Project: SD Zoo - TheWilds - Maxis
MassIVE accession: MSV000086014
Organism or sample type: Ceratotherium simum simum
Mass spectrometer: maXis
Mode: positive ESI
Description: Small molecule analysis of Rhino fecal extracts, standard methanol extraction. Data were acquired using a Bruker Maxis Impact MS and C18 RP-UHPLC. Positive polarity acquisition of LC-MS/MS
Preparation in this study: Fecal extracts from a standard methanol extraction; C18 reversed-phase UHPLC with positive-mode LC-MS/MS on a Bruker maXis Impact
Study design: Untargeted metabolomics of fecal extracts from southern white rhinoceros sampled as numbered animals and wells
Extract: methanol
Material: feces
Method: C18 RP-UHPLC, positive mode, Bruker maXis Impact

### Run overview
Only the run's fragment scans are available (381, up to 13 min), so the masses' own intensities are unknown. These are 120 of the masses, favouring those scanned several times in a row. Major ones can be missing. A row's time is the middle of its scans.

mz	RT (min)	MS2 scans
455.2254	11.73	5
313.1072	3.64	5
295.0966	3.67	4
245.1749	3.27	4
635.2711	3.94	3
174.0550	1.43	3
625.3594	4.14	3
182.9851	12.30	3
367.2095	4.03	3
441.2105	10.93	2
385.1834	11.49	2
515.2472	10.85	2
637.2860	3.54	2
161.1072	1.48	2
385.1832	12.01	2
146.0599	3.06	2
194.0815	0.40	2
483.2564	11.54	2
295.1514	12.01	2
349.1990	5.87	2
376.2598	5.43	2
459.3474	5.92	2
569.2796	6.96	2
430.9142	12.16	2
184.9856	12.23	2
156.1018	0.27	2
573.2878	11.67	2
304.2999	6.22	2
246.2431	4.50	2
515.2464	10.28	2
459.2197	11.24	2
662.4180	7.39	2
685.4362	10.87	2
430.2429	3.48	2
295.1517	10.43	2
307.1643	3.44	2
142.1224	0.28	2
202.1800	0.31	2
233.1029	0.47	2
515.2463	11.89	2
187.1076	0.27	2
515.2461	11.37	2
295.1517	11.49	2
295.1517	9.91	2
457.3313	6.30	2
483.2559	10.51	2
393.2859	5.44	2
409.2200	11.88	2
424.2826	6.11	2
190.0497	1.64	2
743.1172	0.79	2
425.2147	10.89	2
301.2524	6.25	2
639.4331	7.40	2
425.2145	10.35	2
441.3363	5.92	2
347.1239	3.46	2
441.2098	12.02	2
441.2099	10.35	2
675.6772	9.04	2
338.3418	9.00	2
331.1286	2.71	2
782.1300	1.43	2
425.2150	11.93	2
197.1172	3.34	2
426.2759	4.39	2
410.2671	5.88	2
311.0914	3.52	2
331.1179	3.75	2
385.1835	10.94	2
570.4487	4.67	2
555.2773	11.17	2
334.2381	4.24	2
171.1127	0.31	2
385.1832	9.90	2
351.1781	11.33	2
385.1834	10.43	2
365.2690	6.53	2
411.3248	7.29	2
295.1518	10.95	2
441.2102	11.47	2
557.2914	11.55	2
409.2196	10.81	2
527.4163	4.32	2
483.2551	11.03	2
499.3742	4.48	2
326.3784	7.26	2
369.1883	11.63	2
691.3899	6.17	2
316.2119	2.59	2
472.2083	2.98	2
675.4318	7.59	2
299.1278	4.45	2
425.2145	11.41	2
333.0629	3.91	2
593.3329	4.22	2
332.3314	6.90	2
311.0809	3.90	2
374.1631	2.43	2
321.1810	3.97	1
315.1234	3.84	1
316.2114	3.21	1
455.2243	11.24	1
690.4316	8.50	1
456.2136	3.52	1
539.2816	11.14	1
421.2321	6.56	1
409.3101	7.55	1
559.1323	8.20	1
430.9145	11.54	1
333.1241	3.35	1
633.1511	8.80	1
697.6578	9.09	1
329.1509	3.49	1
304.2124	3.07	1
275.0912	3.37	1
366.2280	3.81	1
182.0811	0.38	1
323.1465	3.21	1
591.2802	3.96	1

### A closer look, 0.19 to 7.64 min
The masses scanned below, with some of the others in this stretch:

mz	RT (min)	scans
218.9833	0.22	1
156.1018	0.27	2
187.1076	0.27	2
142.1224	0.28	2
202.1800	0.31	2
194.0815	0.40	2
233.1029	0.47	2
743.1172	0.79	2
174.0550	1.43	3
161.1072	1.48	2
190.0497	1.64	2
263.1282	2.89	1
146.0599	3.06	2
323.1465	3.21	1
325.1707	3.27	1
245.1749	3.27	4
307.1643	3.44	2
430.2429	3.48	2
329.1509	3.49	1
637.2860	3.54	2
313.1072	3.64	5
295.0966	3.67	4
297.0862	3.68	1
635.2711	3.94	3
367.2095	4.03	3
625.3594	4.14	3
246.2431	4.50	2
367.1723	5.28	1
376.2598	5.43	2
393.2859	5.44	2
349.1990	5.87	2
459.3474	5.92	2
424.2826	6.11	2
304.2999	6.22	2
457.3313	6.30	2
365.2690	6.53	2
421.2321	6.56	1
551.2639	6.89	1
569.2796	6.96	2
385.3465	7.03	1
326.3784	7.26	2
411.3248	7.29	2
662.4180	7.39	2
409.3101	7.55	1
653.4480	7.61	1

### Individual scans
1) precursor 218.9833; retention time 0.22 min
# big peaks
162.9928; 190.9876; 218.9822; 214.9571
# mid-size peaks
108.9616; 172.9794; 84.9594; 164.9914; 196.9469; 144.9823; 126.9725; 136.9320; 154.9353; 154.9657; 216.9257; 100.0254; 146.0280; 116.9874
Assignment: Likely inorganic or metal-containing ion. This scan alone may not settle the call. (p = 0.78)

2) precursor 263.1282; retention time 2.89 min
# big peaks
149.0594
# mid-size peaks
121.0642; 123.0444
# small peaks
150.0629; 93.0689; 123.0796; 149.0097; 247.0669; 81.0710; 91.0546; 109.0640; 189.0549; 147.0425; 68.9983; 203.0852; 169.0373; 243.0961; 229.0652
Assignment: Likely formula C15H18O4 ([M+H]+, ion C15H19O4+). (p = 0.87).
Peak assignments:
  91.0546 C7H7+ (loss of C8H12O4)
  93.0689 C7H9+ (loss of C8H10O4)
  109.0640 C7H9O+ (loss of C8H10O3)
  121.0642 C8H9O+ (loss of C7H10O3)
  123.0796 C8H11O+ (loss of C7H8O3)
  149.0594 C9H9O2+ (loss of C6H10O2)
  189.0549 C11H9O3+ (loss of C4H10O)

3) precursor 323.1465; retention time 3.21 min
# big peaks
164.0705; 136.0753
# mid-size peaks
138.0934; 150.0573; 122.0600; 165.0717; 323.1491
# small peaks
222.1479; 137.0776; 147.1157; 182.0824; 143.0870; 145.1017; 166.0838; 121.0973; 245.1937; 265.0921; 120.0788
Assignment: Small ions: 145.1017 C11H13+, 121.0973 C4H13N2O2+. Tentative formulas, best first: C13H19N6O4+, score 0.15.

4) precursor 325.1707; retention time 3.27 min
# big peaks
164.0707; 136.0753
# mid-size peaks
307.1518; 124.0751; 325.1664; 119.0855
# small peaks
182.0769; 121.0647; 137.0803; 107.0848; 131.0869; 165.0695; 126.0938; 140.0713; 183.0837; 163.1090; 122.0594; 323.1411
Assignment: Small ions: 140.0713 C7H10NO2+, 119.0855 C9H11+, 107.0848 C8H11+.

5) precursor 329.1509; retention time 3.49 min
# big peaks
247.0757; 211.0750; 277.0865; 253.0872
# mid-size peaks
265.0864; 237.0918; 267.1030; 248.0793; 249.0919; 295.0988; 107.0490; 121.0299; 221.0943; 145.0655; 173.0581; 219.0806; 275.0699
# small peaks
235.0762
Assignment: Likely metal adduct ion. (p = 0.61)

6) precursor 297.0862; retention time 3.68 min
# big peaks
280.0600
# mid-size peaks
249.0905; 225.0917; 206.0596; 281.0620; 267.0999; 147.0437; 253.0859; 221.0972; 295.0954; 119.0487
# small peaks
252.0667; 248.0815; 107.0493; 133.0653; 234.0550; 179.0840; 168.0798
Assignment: Ion formula probably C16H13N2O4+. This scan alone may not settle the call. (p = 0.77).
Peak assignments:
  107.0493 C7H7O+ (loss of C9H6N2O3)
  119.0487 C8H7O+ (loss of C8H6N2O3)
  133.0653 C9H9O+ (loss of C7H4N2O3)
  147.0437 C9H7O2+ (loss of C7H6N2O2)
  206.0596 C14H8NO+ (loss of C2H5NO3)
  225.0917 C15H13O2+ (loss of CN2O2)
  234.0550 C15H8NO2+ (loss of CH5NO2)
  252.0667 C15H10NO3+ (loss of CH3NO)
  280.0600 C16H10NO4+ (loss of NH3)

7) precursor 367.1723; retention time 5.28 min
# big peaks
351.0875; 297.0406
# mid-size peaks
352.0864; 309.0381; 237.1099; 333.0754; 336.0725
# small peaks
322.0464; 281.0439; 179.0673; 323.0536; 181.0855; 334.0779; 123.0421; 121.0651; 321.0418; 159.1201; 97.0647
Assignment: Ion formula probably C17H28NaO7+. This spectrum alone may not be enough to confirm it. Some main peaks are unassigned, so the spectrum may be mixed.

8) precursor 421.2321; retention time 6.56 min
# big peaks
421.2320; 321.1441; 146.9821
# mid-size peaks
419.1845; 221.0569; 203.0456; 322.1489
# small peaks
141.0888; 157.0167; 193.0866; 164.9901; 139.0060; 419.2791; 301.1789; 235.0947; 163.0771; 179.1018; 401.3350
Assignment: Tentatively Tri(butoxyethyl)phosphate, CCCCOCCOP(=O)(OCCOCCCC)OCCOCCCC (C18H39O7P, [M+Na]+). (p = 0.62). Likely class: Organic phosphoric acids and derivatives. This scan alone may not settle the call.
Peak assignments:
  141.0888 C6H14NaO2+
  146.9821 C2H5NaO4P+
  193.0866 C11H13O3+
  321.1441 C12H27NaO6P+ (loss of C6H12O)
  421.2320 C18H39NaO7P+ precursor
Ranked candidates for C18H39O7P [M+Na]+:
  Tri(butoxyethyl)phosphate, CCCCOCCOP(=O)(OCCOCCCC)OCCOCCCC 0.71
  other 0.29

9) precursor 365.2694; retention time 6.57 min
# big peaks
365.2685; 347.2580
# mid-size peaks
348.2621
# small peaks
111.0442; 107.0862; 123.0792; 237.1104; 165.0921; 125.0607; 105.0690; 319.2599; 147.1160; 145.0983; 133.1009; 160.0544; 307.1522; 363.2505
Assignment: Ion formula probably C22H37O4+. This scan alone may not settle the call. (p = 0.85).
Peak assignments:
  105.0690 C8H9+
  107.0862 C8H11+
  111.0442 C6H7O2+
  125.0607 C7H9O2+
  133.1009 C10H13+
  147.1160 C11H15+
  347.2580 C22H35O3+ (loss of H2O)
  365.2685 C22H37O4+ precursor
Ranked candidates for C22H36O4 [M+H]+:
  2,4-dihydroxy-6-pentadecylbenzoic acid, CCCCCCCCCCCCCCCc1cc(O)cc(O)c1C(=O)O 0.09
  16-(2,3-dihydroxyphenyl)hexadecanoic acid, O=C(O)CCCCCCCCCCCCCCCc1cccc(O)c1O 0.06
  other 0.85

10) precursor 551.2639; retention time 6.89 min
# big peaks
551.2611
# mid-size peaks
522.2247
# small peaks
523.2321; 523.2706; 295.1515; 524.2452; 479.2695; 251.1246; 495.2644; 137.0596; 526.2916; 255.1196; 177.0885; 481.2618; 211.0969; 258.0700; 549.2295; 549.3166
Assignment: Neutral losses: CO to 523.2706, C2H4 to 523.2321.

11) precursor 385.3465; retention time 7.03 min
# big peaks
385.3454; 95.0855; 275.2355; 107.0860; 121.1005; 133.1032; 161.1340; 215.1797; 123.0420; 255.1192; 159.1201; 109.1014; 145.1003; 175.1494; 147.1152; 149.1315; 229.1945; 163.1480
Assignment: Composition C27H45O+; not identified further.

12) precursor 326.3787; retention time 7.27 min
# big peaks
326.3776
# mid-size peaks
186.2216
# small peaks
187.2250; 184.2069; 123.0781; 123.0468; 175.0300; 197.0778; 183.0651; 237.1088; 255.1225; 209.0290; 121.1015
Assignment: Tentatively Didecyl-dimethylammonium, CCCCCCCCCC[N+](C)(C)CCCCCCCCCC or a related isomer (C22H48N, [M]+). (p = 0.58). Likely class: Organonitrogen compounds. This scan alone may not settle the call.
Peak assignments:
  184.2069 C12H26N+ (loss of C10H22)
  186.2216 C12H28N+ (loss of C10H20)
  326.3776 C22H48N+ precursor

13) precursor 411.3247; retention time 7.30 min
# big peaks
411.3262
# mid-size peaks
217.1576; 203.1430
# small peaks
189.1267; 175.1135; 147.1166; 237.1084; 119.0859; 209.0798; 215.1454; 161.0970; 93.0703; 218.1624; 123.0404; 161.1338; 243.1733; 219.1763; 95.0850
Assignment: Ion formula probably C28H43O2+. (p = 0.54).
Peak assignments:
  93.0703 C7H9+
  95.0850 C7H11+
  119.0859 C9H11+
  147.1166 C11H15+
  161.0970 C11H13O+
  189.1267 C13H17O+
  203.1430 C14H19O+
  217.1576 C15H21O+ (loss of C13H22O)
  243.1733 C17H23O+ (loss of C11H20O)
  411.3262 C28H43O2+ precursor

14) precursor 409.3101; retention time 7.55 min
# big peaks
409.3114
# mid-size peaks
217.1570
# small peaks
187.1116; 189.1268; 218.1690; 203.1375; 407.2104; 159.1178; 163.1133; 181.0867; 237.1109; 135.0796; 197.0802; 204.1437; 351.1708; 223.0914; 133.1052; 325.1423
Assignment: Composition C28H41O2+; not identified further. This scan alone may not settle the call.

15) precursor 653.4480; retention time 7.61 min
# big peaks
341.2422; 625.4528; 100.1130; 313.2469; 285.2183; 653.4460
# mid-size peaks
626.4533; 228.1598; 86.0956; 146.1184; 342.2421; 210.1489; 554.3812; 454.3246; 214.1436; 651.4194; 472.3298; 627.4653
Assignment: Tentatively Sporidesmolide II, CCC(C)C1N=C(O)C(C(C)C)OC(=O)C(CC(C)C)N(C)C(=O)C(C(C)C)N=C(O)C(C(C)C)OC(=O)C(CC(C)C)N=C1O or a related isomer (C34H60N4O8, [M+H]+). (p = 0.52). Likely class: Peptidomimetics.
Peak assignments:
  86.0956 C5H12N+
  100.1130 C6H14N+
  146.1184 C7H16NO2+
  210.1489 C12H20NO2+
  214.1436 C11H20NO3+
  228.1598 C12H22NO3+
  285.2183 C15H29N2O3+
  341.2422 C18H33N2O4+
  342.2421 C22H32NO2+
  472.3298 C28H44N2O4+•
  554.3812 C29H52N3O7+ (loss of C5H9NO)
  625.4528 C33H61N4O7+ (loss of CO)
  653.4460 C34H61N4O8+ precursor
Ranked candidates for C34H60N4O8 [M+H]+:
  Sporidesmolide II, CCC(C)C1N=C(O)C(C(C)C)OC(=O)C(CC(C)C)N(C)C(=O)C(C(C)C)N=C(O)C(C(C)C)OC(=O)C(CC(C)C)N=C1O 0.41
  CC(C)CC1NC(=O)C(C(C)C)NC(=O)C(C(C)C)OC(=O)C(CC(C)C)N(C)C(=O)C(C(C)C)NC(=O)C(CC(C)C)OC1=O 0.10
  other 0.49

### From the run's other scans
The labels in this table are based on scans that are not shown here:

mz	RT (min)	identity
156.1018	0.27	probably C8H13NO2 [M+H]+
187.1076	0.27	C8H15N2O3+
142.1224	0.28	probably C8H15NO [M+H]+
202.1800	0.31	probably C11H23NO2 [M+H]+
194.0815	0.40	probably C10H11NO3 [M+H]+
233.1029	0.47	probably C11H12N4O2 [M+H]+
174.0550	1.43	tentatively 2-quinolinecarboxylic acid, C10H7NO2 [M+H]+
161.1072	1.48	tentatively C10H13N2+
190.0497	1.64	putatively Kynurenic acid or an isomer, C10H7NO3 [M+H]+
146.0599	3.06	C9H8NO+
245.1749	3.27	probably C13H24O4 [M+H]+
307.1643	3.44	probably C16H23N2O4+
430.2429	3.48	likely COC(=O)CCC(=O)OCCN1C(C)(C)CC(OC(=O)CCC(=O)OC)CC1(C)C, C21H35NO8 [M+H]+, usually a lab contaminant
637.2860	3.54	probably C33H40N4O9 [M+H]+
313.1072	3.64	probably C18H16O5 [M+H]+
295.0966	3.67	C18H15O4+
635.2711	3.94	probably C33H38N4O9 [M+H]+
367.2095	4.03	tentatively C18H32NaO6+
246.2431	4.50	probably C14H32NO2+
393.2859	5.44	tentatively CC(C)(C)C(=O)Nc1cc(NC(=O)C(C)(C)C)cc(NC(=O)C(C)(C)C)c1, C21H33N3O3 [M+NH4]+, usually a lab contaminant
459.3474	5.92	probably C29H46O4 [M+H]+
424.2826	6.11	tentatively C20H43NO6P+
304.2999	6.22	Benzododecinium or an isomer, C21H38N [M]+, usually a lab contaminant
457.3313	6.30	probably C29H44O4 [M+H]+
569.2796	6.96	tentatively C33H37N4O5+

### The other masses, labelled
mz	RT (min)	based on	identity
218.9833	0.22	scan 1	probably an inorganic or metal-containing ion
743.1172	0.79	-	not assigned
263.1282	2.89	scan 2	probably C15H18O4 [M+H]+
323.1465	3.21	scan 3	not assigned
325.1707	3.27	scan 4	not assigned
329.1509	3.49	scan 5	probably a metal adduct ion
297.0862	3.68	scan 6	tentatively C16H13N2O4+
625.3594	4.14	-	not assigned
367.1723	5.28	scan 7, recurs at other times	tentatively C17H28NaO7+ (the spectrum may be mixed) (perhaps background, or a peak's tail)
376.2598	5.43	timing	probably [M+H]+ of the molecule that gives 393.2859 (C21H33N3O3), usually a lab contaminant
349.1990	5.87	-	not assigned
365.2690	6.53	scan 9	tentatively C22H37O4+
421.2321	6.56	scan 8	tentatively Tri(butoxyethyl)phosphate, C18H39O7P [M+Na]+, usually a lab contaminant
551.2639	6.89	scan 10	not assigned
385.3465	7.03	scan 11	probably C27H45O+
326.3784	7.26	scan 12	tentatively Didecyl-dimethylammonium or an isomer, C22H48N [M]+, usually a lab contaminant
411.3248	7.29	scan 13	tentatively C28H43O2+
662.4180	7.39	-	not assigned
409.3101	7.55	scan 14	probably C28H41O2+
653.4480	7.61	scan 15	tentatively Sporidesmolide II or an isomer, C34H60N4O8 [M+H]+

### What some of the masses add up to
- At 5.44 min, 2 masses probably come from one molecule, tentatively CC(C)(C)C(=O)Nc1cc(NC(=O)C(C)(C)C)cc(NC(=O)C(C)(C)C)c1 (C21H33N3O3), usually a lab contaminant: 393.2859 [M+NH4]+ and 376.2598 [M+H]+.